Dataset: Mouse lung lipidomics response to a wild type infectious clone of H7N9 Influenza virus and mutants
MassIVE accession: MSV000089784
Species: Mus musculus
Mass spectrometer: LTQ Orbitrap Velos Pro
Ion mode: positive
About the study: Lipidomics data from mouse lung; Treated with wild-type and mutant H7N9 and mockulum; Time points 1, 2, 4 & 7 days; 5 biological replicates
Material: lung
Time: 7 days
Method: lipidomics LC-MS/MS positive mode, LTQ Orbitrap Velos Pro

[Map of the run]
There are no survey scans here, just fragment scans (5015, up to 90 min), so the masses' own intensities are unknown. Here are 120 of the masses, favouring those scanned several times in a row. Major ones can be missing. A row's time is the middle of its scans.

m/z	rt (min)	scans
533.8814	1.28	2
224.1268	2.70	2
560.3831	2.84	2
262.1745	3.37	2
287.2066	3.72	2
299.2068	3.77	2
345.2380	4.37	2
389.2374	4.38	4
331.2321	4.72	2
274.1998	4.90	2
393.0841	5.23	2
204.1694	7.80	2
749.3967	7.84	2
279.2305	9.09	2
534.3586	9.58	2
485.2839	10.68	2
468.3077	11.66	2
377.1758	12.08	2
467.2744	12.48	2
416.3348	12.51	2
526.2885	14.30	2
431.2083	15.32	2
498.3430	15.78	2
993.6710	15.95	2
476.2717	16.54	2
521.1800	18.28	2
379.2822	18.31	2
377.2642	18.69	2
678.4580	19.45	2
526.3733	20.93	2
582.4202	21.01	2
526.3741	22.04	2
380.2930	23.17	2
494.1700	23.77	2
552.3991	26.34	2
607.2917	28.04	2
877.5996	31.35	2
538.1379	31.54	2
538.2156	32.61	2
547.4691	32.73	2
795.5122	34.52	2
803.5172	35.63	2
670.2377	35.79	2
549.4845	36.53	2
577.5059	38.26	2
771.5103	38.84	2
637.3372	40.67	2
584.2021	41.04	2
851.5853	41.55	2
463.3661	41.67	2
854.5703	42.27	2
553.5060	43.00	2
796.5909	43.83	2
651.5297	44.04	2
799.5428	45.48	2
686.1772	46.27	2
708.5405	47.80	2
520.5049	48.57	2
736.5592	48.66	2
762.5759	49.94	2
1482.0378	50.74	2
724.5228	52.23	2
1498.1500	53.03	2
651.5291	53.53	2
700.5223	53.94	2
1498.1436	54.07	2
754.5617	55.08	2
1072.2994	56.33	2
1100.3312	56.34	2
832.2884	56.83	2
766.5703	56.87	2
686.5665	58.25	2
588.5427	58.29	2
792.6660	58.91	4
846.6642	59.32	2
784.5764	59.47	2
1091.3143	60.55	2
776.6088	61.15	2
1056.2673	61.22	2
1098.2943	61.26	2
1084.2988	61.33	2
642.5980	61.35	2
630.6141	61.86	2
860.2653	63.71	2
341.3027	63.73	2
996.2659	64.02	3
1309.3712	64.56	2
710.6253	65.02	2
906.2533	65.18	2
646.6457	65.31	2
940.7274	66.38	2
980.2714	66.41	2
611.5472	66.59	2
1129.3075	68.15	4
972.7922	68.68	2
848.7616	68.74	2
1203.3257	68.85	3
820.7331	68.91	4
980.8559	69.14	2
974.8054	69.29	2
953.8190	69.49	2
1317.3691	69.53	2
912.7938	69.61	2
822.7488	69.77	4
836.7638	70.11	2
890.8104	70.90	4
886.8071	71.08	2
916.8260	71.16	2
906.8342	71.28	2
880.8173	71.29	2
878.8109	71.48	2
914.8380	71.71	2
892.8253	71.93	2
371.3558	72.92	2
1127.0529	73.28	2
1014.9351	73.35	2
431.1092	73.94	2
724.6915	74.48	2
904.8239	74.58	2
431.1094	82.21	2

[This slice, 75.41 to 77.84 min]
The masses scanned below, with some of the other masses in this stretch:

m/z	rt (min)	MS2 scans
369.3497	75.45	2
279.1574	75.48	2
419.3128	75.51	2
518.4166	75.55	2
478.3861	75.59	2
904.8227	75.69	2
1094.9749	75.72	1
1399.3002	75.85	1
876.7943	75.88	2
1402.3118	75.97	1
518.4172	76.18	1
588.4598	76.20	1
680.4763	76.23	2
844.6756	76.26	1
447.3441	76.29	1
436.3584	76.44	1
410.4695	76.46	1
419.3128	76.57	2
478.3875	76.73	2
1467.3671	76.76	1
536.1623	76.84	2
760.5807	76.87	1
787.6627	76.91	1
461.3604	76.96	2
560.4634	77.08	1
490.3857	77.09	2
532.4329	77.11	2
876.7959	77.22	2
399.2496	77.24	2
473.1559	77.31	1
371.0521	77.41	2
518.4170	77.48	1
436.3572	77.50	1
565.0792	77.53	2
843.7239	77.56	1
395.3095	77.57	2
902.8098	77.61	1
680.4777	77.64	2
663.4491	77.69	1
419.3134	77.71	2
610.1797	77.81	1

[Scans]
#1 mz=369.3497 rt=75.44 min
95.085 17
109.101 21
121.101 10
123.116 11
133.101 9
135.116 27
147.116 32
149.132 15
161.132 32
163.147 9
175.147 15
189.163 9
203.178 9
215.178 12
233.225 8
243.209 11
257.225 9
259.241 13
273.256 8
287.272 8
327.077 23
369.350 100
The ion is C27H45+. Class: Steroids and steroid derivatives.
Peak formulas, by exact mass: 95.085 C7H11+; 109.101 C8H13+; 121.101 C9H13+; 123.116 C9H15+; 133.101 C10H13+; 135.116 C10H15+; 147.116 C11H15+; 149.132 C11H17+; 161.132 C12H17+; 163.147 C12H19+; 175.147 C13H19+; 189.163 C14H21+; 203.178 C15H23+; 215.178 C16H23+; 233.225 C17H29+; 243.209 C18H27+; 257.225 C19H29+; 259.241 C19H31+; 273.256 C20H33+ (C7H12 lost); 287.272 C21H35+ (C6H10 lost); 369.350 precursor

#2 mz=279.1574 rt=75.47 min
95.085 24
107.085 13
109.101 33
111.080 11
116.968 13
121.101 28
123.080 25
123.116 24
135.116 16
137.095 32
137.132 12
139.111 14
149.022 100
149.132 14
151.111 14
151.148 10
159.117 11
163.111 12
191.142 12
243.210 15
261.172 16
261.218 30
Likely formula C16H22O4 ([M+H]+, ion C16H23O4+). Class: Benzene and substituted derivatives.
Ranked candidates for C16H22O4 [M+H]+: Dibutyl phthalate, CCCCOC(=O)c1ccccc1C(=O)OCCCC (28%); Diisobutyl phthalate, CC(C)COC(=O)c1ccccc1C(=O)OCC(C)C (8%); MEHP, CCCCC(CC)COC(=O)c1ccccc1C(=O)O (6%); Octyl hydrogen phthalate, CCCCCCCCOC(=O)c1ccccc1C(=O)O (4%); something else (54%)
Peak formulas, by exact mass: 95.085 C7H11+; 107.085 C8H11+; 109.101 C8H13+; 111.080 C7H11O+; 121.101 C9H13+; 123.080 C8H11O+; 123.116 C9H15+; 135.116 C10H15+; 137.095 C9H13O+; 137.132 C10H17+; 139.111 C9H15O+; 149.022 C8H5O3+; 149.132 C11H17+; 151.111 C10H15O+; 151.148 C11H19+; 159.117 C12H15+; 163.111 C11H15O+; 191.142 C13H19O+ (C3H4O3 lost)

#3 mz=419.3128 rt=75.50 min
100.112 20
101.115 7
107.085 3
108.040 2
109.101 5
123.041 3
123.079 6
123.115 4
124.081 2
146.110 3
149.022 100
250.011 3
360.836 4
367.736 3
Likely formula C26H42O4 ([M+H]+, ion C26H43O4+). Class: Benzene and substituted derivatives.
Peak formulas, by exact mass: 109.101 C8H13+; 123.079 C8H11O+; 149.022 C8H5O3+

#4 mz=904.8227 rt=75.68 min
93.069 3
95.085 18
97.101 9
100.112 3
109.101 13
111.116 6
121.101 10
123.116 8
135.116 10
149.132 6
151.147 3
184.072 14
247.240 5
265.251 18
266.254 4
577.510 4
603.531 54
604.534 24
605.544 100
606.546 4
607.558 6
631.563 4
triacylglycerol; TG 54:2; C57H106O6; [M+NH4]+. Only the total of carbons and double bonds is known.
Peak formulas, by exact mass: 95.085 C7H11+; 97.101 C7H13+; 109.101 C8H13+; 111.116 C8H15+; 121.101 C9H13+; 123.116 C9H15+; 135.116 C10H15+; 149.132 C11H17+; 247.240 C18H31+; 265.251 C18H33O+; 603.531 C39H71O4+; 631.563 C41H75O4+

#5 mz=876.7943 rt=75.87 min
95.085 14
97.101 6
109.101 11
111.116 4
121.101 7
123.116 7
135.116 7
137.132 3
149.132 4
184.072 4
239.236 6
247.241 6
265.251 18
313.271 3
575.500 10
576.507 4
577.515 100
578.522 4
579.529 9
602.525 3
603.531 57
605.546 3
Lipid: TG 52:2 (C55H102O6, [M+NH4]+).
Peak formulas, by exact mass: 95.085 C7H11+; 97.101 C7H13+; 109.101 C8H13+; 121.101 C9H13+; 123.116 C9H15+; 135.116 C10H15+; 149.132 C11H17+; 239.236 C16H31O+; 247.241 C18H31+; 265.251 C18H33O+; 575.500 C37H67O4+; 577.515 C37H69O4+; 603.531 C39H71O4+

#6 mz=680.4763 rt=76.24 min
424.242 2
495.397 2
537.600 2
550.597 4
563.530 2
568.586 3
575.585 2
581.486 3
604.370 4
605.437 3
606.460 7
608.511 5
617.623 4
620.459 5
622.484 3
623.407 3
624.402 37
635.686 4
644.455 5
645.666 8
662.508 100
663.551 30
Tentative composition C42H67NO4P+. Another ion of the same compound would help confirm this. Much of the strong signal is not assigned to this ion.

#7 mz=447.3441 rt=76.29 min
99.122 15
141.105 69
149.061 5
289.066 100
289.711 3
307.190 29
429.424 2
Tentative composition C28H47O4+. Much of the strong signal is not assigned to this ion.

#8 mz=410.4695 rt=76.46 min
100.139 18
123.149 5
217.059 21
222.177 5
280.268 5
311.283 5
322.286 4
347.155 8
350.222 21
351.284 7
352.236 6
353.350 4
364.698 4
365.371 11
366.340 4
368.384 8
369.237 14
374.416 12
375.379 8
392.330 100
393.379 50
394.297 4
Tentative composition C28H60N+. Much of the strong signal is not assigned to this ion.

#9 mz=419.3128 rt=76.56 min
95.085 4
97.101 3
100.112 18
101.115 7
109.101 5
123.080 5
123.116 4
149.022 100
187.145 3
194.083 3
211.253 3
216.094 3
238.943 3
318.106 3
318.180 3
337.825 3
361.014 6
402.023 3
Likely formula C26H42O4 ([M+H]+, ion C26H43O4+). Class: Benzene and substituted derivatives.
Peak formulas, by exact mass: 95.085 C7H11+; 109.101 C8H13+; 123.080 C8H11O+; 123.116 C9H15+; 149.022 C8H5O3+

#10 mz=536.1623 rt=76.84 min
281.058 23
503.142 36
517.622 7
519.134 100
Likely siloxane background ion. A better scan would help confirm this.

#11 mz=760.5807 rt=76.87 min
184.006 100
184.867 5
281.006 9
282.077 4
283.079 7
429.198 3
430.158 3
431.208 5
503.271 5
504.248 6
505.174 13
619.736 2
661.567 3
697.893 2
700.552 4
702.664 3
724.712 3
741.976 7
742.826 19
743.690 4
Tentative composition C42H83NO8P+. Class: Glycerophospholipids.

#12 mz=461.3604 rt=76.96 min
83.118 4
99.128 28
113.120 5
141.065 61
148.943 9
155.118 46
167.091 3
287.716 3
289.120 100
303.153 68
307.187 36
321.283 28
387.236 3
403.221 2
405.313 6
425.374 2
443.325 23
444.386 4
The ion is C29H49O4+. A better scan would help confirm this. Much of the strong signal is not assigned to this ion.

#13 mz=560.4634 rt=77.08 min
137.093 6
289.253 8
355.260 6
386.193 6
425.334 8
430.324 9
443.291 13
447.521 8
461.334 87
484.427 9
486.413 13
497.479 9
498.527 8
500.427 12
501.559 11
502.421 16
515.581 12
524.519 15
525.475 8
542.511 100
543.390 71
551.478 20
Tentative composition C35H62NO4+. A better scan would help confirm this. Much of the strong signal is not assigned to this ion.

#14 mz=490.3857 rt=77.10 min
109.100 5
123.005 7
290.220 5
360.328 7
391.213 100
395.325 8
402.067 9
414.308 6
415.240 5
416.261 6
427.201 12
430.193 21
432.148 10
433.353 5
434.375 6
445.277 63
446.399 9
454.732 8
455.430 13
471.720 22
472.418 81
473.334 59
Tentative composition C30H52NO4+. Much of the strong signal is not assigned to this ion.

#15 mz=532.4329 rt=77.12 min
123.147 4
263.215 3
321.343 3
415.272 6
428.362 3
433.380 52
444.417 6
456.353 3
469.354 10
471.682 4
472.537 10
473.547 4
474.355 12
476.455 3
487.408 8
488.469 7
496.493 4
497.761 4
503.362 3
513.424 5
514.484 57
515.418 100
Tentative composition C33H58NO4+.

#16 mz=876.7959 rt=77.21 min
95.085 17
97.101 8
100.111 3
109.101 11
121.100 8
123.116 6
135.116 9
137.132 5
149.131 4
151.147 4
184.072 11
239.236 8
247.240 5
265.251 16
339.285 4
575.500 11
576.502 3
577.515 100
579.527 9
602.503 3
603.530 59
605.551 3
Level 3: TG 52:2 | C55H102O6 | [M+NH4]+.
Peak formulas, by exact mass: 95.085 C7H11+; 97.101 C7H13+; 109.101 C8H13+; 121.100 C9H13+; 123.116 C9H15+; 135.116 C10H15+; 137.132 C10H17+; 149.131 C11H17+; 239.236 C16H31O+; 247.240 C18H31+; 265.251 C18H33O+; 575.500 C37H67O4+; 577.515 C37H69O4+; 603.530 C39H71O4+

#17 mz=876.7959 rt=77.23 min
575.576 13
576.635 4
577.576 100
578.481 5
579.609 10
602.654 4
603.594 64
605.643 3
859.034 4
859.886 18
The ion is C55H106NO6+. Class: Glycerolipids. A better scan would help confirm this.
Peak formulas, by exact mass: 575.576 C39H75O2+

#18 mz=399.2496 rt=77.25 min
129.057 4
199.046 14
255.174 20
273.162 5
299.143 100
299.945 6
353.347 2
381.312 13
The ion is C18H40O7P+. A better scan would help confirm this. Much of the strong signal is not assigned to this ion.

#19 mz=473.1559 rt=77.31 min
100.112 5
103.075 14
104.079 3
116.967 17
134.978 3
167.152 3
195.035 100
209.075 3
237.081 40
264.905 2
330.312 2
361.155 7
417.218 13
Fragments with one fitting formula: 103.075 C5H11O2+, 100.112 C6H14N+.

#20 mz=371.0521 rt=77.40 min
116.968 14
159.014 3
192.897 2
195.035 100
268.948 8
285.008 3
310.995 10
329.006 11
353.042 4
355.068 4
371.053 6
Likely metal adduct ion. A better scan would help confirm this.

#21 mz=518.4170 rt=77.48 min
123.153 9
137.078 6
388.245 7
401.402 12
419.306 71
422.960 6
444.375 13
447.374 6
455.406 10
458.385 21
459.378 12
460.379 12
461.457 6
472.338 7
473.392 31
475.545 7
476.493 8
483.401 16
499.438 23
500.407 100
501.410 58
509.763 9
Tentative composition C32H56NO4+.

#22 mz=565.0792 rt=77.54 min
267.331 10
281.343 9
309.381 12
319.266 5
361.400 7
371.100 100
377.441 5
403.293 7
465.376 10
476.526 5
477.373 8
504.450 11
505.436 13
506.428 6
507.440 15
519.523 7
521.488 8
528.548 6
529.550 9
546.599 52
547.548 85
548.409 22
[M+H]+ of C16H26N2O16P2; a weak lead is dTDP-D-glucose, Cc1cn(C2CC(O)C(COP(=O)(O)OP(=O)(O)OC3OC(CO)C(O)C(O)C3O)O2)c(=O)[nH]c1=O or something close to it.

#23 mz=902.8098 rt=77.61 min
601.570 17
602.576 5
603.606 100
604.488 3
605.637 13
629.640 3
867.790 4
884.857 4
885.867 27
Tentative composition C57H108NO6+.
Peak formulas, by exact mass: 603.606 C41H79O2+

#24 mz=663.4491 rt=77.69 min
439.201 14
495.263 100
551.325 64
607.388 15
[M+H]+ of C42H63O4P, probably Tris(2,4-di-tert-butylphenyl)phosphate, CC(C)(C)c1ccc(OP(=O)(Oc2ccc(C(C)(C)C)cc2C(C)(C)C)Oc2ccc(C(C)(C)C)cc2C(C)(C)C)c(C(C)(C)C)c1. Class: Organic phosphoric acids and derivatives.
Ranked candidates for C42H63O4P [M+H]+: Tris(2,4-di-tert-butylphenyl)phosphate, CC(C)(C)c1ccc(OP(=O)(Oc2ccc(C(C)(C)C)cc2C(C)(C)C)Oc2ccc(C(C)(C)C)cc2C(C)(C)C)c(C(C)(C)C)c1 (80%); tris(3,5-ditert-butylphenyl) phosphate, CC(C)(C)c1cc(OP(=O)(Oc2cc(C(C)(C)C)cc(C(C)(C)C)c2)Oc2cc(C(C)(C)C)cc(C(C)(C)C)c2)cc(C(C)(C)C)c1 (4%); something else (16%)
Peak formulas, by exact mass: 439.201 C26H32O4P+; 495.263 C30H40O4P+; 551.325 C34H48O4P+; 607.388 C38H56O4P+ (C4H8 lost)

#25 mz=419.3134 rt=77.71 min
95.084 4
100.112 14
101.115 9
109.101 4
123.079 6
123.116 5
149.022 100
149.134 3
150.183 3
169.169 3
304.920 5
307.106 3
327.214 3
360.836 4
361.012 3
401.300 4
Likely formula C26H42O4 ([M+H]+, ion C26H43O4+). Class: Benzene and substituted derivatives.
Peak formulas, by exact mass: 95.084 C7H11+; 123.079 C8H11O+; 123.116 C9H15+; 149.022 C8H5O3+

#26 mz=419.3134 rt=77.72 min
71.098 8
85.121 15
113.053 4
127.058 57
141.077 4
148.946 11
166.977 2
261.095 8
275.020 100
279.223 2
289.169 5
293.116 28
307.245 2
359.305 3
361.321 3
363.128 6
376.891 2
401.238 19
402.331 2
The ion is C26H43O4+. A better scan would help confirm this. Much of the strong signal is not assigned to this ion.

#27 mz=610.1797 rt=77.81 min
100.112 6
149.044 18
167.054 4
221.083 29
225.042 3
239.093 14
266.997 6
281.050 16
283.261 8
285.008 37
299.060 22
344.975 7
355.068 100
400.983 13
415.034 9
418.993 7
Fragments with one fitting formula: 149.044 C5H9O5+, 100.112 C6H14N+.

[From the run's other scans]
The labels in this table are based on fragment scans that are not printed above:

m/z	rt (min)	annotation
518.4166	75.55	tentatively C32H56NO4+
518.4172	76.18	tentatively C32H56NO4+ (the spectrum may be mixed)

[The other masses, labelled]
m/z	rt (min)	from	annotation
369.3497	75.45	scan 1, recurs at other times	C27H45+ (perhaps background, or a peak's tail)
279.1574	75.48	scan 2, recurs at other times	probably C16H22O4 [M+H]+ (perhaps background, or a peak's tail)
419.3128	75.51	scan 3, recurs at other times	probably C26H42O4 [M+H]+ (perhaps background, or a peak's tail)
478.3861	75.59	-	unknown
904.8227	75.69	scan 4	TG 54:2, C57H106O6 [M+NH4]+
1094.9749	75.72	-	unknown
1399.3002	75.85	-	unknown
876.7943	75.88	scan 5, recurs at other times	TG 52:2, C55H102O6 [M+NH4]+ (perhaps background, or a peak's tail)
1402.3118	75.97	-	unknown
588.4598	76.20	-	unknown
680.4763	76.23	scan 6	tentatively C42H67NO4P+ (the spectrum may be mixed)
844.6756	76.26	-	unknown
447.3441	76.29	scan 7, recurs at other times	tentatively C28H47O4+ (the spectrum may be mixed) (perhaps background, or a peak's tail)
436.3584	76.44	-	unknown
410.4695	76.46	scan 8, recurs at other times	tentatively C28H60N+ (the spectrum may be mixed) (perhaps background, or a peak's tail)
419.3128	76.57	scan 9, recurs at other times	probably C26H42O4 [M+H]+ (perhaps background, or a peak's tail)
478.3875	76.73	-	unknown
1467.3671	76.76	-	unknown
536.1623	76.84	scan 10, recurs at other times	probably a siloxane background ion (perhaps background, or a peak's tail)
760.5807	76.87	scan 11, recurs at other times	tentatively C42H83NO8P+ (perhaps background, or a peak's tail)
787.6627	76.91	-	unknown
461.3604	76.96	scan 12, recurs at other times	probably C29H49O4+ (the spectrum may be mixed) (perhaps background, or a peak's tail)
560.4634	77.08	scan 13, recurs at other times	tentatively C35H62NO4+ (the spectrum may be mixed) (perhaps background, or a peak's tail)
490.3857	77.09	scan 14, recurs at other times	tentatively C30H52NO4+ (the spectrum may be mixed) (perhaps background, or a peak's tail)
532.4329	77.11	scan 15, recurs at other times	tentatively C33H58NO4+ (perhaps background, or a peak's tail)
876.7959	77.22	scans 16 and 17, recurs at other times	TG 52:2, C55H102O6 [M+NH4]+ (perhaps background, or a peak's tail)
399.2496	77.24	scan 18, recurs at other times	probably C18H40O7P+ (the spectrum may be mixed) (perhaps background, or a peak's tail)
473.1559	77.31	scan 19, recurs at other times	unknown (perhaps background, or a peak's tail)
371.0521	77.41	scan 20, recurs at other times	probably a metal adduct ion (perhaps background, or a peak's tail)
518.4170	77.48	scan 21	tentatively C32H56NO4+
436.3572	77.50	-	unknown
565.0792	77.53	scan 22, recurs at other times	tentatively dTDP-D-glucose or an isomer, C16H26N2O16P2 [M+H]+ (perhaps background, or a peak's tail)
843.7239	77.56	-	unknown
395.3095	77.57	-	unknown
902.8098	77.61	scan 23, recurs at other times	tentatively C57H108NO6+ (perhaps background, or a peak's tail)
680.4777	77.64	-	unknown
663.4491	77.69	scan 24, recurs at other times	likely Tris(2,4-di-tert-butylphenyl)phosphate, C42H63O4P [M+H]+, usually a lab contaminant (perhaps background, or a peak's tail)
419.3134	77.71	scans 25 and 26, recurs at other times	probably C26H42O4 [M+H]+ (perhaps background, or a peak's tail)
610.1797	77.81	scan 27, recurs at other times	unknown (perhaps background, or a peak's tail)